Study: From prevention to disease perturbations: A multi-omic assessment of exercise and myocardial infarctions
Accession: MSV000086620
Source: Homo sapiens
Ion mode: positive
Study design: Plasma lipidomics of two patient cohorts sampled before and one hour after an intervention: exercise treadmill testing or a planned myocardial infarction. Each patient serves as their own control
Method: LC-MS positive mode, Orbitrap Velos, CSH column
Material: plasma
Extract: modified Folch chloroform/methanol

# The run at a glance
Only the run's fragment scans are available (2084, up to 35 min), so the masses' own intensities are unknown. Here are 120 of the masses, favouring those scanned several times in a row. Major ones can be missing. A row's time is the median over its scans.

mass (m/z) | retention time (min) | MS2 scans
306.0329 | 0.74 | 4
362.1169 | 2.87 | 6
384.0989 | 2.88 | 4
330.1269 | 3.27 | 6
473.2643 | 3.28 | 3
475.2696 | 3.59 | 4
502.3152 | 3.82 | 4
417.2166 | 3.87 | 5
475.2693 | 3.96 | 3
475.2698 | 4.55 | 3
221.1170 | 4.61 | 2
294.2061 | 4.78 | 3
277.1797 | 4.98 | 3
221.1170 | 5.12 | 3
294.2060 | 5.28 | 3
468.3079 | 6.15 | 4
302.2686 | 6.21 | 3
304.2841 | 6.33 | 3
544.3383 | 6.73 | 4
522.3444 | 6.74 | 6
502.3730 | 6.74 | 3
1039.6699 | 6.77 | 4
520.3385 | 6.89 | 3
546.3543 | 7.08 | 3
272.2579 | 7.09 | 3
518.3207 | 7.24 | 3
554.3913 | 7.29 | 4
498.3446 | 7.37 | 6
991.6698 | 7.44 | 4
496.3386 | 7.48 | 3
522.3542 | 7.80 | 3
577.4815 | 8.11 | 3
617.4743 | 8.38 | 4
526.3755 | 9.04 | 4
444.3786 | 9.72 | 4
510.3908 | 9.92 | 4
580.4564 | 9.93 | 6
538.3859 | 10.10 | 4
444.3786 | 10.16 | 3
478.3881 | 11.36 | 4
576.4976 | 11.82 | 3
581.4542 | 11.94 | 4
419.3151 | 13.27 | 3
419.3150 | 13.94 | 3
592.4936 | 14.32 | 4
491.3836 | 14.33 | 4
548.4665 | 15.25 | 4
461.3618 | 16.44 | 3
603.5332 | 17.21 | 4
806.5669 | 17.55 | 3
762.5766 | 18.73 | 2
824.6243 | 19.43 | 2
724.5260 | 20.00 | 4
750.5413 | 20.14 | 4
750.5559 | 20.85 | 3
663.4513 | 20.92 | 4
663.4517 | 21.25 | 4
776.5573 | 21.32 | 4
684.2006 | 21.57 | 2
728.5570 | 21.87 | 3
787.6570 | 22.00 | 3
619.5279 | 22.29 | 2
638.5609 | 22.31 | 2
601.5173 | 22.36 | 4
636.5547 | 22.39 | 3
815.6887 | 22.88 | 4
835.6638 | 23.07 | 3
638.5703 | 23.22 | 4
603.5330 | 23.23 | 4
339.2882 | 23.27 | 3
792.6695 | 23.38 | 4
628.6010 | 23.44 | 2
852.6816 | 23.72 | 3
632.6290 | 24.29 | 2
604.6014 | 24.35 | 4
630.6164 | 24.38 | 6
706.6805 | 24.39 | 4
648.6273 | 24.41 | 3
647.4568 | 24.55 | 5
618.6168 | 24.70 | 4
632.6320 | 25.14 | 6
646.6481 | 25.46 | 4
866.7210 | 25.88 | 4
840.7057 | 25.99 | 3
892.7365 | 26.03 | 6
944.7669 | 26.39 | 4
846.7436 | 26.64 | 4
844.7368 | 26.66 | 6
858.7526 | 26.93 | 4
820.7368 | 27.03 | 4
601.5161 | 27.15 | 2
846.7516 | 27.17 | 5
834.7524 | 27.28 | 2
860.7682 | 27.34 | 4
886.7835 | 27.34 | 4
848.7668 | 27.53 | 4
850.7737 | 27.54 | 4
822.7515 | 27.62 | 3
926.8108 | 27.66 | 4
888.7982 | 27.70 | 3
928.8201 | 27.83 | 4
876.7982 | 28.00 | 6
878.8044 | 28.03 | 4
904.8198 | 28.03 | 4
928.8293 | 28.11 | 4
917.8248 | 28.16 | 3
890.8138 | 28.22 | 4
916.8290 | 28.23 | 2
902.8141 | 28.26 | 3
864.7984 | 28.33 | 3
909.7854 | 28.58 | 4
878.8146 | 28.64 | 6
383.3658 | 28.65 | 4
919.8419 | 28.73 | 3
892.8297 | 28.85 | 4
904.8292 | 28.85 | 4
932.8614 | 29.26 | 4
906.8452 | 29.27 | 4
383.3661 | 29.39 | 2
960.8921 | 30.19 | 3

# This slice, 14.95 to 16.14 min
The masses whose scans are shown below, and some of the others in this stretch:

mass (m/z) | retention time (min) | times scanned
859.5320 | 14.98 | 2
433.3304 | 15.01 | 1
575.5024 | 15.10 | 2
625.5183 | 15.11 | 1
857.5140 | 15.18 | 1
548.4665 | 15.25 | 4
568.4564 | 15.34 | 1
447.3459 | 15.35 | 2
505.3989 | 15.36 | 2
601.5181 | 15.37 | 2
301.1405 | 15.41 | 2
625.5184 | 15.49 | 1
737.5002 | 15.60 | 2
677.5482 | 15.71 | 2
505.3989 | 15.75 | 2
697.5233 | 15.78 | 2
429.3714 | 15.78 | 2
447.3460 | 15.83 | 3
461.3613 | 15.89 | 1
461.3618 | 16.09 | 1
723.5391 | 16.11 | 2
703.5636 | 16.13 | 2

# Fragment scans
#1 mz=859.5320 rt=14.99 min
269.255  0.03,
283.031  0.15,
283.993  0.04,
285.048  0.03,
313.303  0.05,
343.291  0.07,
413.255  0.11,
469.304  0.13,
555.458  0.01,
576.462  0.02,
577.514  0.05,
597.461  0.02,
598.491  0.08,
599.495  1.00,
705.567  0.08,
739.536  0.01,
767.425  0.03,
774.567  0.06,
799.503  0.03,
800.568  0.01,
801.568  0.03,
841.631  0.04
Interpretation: C45H80O13P+; most likely C45H79O13P as [M+H]+. No structure assigned. Likely class: Glycerophospholipids.
Peak assignments:
705.567 = C43H77O7+

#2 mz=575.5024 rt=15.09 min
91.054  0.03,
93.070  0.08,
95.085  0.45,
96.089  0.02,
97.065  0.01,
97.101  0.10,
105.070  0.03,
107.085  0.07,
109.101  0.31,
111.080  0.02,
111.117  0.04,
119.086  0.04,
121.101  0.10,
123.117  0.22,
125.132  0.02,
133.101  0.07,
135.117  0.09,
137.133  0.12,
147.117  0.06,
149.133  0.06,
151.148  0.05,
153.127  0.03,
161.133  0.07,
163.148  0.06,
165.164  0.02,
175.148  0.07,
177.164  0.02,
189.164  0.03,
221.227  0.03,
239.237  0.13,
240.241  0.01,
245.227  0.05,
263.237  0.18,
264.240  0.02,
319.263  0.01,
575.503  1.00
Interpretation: Ion formula C37H67O4+; adduct and structure open.
Peak assignments:
575.503 = C37H67O4+ precursor
263.237 = C18H31O+
245.227 = C18H29+
239.237 = C16H31O+
221.227 = C16H29+
189.164 = C14H21+
175.148 = C13H19+
165.164 = C12H21+
163.148 = C12H19+
161.133 = C12H17+
153.127 = C10H17O+
151.148 = C11H19+
149.133 = C11H17+
147.117 = C11H15+
137.133 = C10H17+
135.117 = C10H15+
133.101 = C10H13+
123.117 = C9H15+
121.101 = C9H13+
119.086 = C9H11+
111.117 = C8H15+
109.101 = C8H13+
107.085 = C8H11+
105.070 = C8H9+
97.101 = C7H13+
95.085 = C7H11+
93.070 = C7H9+
91.054 = C7H7+

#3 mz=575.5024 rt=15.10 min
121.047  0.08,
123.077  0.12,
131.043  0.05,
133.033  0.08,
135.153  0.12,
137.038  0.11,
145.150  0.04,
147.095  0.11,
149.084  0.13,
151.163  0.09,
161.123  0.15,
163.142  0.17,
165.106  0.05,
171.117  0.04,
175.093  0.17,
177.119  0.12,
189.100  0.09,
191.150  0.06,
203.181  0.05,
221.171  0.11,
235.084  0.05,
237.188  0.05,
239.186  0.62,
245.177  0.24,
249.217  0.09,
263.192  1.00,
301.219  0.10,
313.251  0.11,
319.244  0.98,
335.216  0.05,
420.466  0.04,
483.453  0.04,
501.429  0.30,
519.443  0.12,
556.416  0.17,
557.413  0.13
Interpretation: Ion formula C37H67O4+; adduct and structure open. This scan alone may not settle the call. Much of the strong signal is not assigned to this ion.

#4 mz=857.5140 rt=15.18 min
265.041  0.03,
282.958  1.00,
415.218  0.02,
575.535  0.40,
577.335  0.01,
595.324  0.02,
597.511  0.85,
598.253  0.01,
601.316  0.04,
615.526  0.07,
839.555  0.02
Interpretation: Ion formula probably C43H79NaO13P+. This scan alone may not settle the call.
Peak assignments:
575.535 = C36H72NaO3+

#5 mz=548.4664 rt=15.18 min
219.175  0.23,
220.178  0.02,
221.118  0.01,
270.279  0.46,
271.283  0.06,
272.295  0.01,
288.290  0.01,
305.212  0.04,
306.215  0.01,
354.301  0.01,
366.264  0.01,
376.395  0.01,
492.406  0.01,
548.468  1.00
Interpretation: Ranked ion formulas (unconfirmed): C34H62NO4+ 0.90. Under C34H62NO4+: fragments: 305.212 C19H29O3+, 270.279 C17H36NO+, 219.175 C15H23O+. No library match.

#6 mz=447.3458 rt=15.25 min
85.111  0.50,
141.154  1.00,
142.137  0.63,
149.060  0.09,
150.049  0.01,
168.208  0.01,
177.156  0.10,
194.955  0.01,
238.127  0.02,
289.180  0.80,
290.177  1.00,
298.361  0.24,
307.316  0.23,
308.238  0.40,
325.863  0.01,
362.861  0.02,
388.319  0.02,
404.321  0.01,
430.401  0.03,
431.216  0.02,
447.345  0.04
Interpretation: Ion formula probably C28H47O4+. This scan alone may not settle the call. Much of the strong signal is not assigned to this ion.

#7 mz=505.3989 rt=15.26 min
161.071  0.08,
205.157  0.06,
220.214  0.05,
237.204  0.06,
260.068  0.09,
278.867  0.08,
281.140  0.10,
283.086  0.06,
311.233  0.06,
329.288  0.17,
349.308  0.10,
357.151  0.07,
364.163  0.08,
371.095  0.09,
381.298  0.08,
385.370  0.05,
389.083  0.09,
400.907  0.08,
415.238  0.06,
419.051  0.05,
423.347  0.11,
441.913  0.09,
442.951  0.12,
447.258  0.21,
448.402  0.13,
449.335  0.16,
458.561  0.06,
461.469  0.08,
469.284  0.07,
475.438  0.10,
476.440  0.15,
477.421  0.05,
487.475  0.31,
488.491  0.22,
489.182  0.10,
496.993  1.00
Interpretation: Likely siloxane background ion. This scan alone may not settle the call.

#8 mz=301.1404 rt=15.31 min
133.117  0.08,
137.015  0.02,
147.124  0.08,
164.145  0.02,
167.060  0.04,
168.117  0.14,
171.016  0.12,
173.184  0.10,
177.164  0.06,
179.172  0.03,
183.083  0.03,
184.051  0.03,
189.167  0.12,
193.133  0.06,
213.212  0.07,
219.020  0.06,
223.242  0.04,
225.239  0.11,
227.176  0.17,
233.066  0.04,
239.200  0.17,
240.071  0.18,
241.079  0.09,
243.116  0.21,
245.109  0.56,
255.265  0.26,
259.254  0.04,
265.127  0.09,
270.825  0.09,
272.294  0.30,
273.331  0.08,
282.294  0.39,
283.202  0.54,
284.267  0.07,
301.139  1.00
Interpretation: Ion formula probably C16H22NaO4+. This scan alone may not settle the call.

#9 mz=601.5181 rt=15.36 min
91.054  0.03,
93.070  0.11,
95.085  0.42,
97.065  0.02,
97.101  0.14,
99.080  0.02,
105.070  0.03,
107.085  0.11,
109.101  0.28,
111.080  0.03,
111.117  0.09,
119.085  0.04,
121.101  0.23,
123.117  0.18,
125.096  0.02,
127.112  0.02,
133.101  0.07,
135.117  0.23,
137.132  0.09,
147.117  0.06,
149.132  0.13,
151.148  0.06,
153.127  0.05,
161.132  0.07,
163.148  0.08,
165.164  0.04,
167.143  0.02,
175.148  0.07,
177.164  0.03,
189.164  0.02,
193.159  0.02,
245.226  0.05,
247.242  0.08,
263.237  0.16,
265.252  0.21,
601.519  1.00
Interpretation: C39H69O4+; most likely C39H70O5 as [M+H-H2O]+. No structure assigned.
Peak assignments:
601.519 = C39H69O4+ precursor
265.252 = C18H33O+
263.237 = C18H31O+
247.242 = C18H31+
245.226 = C18H29+
189.164 = C14H21+
177.164 = C13H21+
175.148 = C13H19+
167.143 = C11H19O+
165.164 = C12H21+
163.148 = C12H19+
161.132 = C12H17+
153.127 = C10H17O+
151.148 = C11H19+
149.132 = C11H17+
147.117 = C11H15+
137.132 = C10H17+
135.117 = C10H15+
133.101 = C10H13+
127.112 = C8H15O+
123.117 = C9H15+
121.101 = C9H13+
119.085 = C9H11+
111.117 = C8H15+
111.080 = C7H11O+
109.101 = C8H13+
107.085 = C8H11+
105.070 = C8H9+
97.101 = C7H13+
97.065 = C6H9O+
95.085 = C7H11+
93.070 = C7H9+
91.054 = C7H7+

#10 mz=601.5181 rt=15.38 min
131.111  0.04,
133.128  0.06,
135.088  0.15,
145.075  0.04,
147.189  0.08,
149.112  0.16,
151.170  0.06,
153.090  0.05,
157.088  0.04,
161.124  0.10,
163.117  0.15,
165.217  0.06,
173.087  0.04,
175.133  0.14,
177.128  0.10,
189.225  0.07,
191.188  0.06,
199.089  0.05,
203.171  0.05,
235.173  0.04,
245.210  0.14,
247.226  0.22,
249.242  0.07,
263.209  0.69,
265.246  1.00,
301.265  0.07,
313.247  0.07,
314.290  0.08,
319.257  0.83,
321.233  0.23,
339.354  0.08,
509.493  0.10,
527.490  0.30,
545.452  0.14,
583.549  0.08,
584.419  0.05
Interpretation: Ion formula probably C39H69O4+. This scan alone may not settle the call. Much of the strong signal is not assigned to this ion.

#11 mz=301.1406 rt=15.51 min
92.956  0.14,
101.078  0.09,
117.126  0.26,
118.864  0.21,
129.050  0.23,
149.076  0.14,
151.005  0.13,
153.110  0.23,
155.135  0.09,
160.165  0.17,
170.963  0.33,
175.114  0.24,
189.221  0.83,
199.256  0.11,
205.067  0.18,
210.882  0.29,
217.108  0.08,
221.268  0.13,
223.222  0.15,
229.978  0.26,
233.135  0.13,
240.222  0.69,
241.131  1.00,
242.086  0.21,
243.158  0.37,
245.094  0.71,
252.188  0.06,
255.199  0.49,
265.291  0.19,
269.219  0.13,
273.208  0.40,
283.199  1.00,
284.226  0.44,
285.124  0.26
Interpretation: Ion formula probably C16H22NaO4+. This scan alone may not settle the call.

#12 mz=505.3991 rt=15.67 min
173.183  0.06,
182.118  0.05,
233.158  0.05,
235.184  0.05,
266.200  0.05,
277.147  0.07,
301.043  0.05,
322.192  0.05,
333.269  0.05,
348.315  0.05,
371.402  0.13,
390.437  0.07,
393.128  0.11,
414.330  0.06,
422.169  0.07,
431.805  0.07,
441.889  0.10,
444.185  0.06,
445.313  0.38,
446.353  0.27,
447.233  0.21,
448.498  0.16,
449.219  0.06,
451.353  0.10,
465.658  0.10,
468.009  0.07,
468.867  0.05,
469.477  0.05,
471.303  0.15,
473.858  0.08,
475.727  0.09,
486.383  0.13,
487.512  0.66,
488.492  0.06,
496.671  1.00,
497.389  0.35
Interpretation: Likely siloxane background ion. This scan alone may not settle the call.

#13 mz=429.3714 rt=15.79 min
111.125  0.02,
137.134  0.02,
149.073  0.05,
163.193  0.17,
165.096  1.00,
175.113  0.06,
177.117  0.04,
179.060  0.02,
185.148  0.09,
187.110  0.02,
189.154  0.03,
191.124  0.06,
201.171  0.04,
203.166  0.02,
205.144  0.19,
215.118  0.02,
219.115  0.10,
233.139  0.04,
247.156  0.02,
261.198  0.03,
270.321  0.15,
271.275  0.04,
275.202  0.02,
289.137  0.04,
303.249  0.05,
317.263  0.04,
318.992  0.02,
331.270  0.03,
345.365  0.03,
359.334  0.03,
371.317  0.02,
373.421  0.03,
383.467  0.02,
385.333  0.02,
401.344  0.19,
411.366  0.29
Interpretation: Ion formula probably C29H49O2+. Much of the strong signal is not assigned to this ion.

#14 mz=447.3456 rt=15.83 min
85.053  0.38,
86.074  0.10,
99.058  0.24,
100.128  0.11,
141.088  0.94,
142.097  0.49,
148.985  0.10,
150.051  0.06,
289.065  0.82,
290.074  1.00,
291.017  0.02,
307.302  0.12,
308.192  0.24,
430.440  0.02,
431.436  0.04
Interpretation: Ion formula probably C28H47O4+. This scan alone may not settle the call. Much of the strong signal is not assigned to this ion.

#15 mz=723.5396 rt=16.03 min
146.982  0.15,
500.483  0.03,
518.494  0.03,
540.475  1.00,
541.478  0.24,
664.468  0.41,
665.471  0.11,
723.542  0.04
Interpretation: Tentatively the lipid SM 34:2;O2 (C39H77N2O6P, [M+Na]+).
Peak assignments:
723.542 = C39H77N2NaO6P+ precursor
664.468 = C36H68NNaO6P+ loss of C3H9N
146.982 = C2H5NaO4P+

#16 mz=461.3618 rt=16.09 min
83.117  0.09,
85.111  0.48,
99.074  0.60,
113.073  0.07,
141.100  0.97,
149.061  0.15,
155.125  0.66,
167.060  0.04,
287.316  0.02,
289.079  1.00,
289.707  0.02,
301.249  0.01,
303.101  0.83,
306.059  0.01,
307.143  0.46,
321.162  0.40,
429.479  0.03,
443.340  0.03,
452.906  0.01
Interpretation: Ion formula C29H49O4+; adduct and structure open. This scan alone may not settle the call. Much of the strong signal is not assigned to this ion.

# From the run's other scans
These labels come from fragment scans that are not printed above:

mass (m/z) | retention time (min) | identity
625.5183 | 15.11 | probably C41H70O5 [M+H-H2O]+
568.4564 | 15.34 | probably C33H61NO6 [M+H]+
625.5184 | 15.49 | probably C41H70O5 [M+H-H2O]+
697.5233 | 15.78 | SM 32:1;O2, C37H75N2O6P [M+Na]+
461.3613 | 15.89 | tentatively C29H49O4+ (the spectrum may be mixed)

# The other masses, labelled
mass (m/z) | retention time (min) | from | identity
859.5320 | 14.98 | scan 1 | probably C45H79O13P [M+H]+
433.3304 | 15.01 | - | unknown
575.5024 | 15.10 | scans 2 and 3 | C37H67O4+
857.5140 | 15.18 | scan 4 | tentatively C43H79NaO13P+
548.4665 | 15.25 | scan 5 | unknown
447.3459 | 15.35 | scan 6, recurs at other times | tentatively C28H47O4+ (the spectrum may be mixed) (perhaps background, or a peak's tail)
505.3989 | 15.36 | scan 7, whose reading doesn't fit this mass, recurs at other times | unknown (perhaps background, or a peak's tail)
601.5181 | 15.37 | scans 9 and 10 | probably C39H70O5 [M+H-H2O]+
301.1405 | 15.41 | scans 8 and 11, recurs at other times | tentatively C16H22NaO4+ (perhaps background, or a peak's tail)
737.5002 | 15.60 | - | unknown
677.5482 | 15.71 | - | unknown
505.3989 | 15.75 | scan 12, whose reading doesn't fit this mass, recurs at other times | unknown (perhaps background, or a peak's tail)
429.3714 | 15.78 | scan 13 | tentatively C29H49O2+ (the spectrum may be mixed)
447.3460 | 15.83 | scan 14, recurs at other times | tentatively C28H47O4+ (the spectrum may be mixed) (perhaps background, or a peak's tail)
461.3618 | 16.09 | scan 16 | probably C29H49O4+ (the spectrum may be mixed)
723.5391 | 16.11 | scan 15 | tentatively SM 34:2;O2, C39H77N2O6P [M+Na]+
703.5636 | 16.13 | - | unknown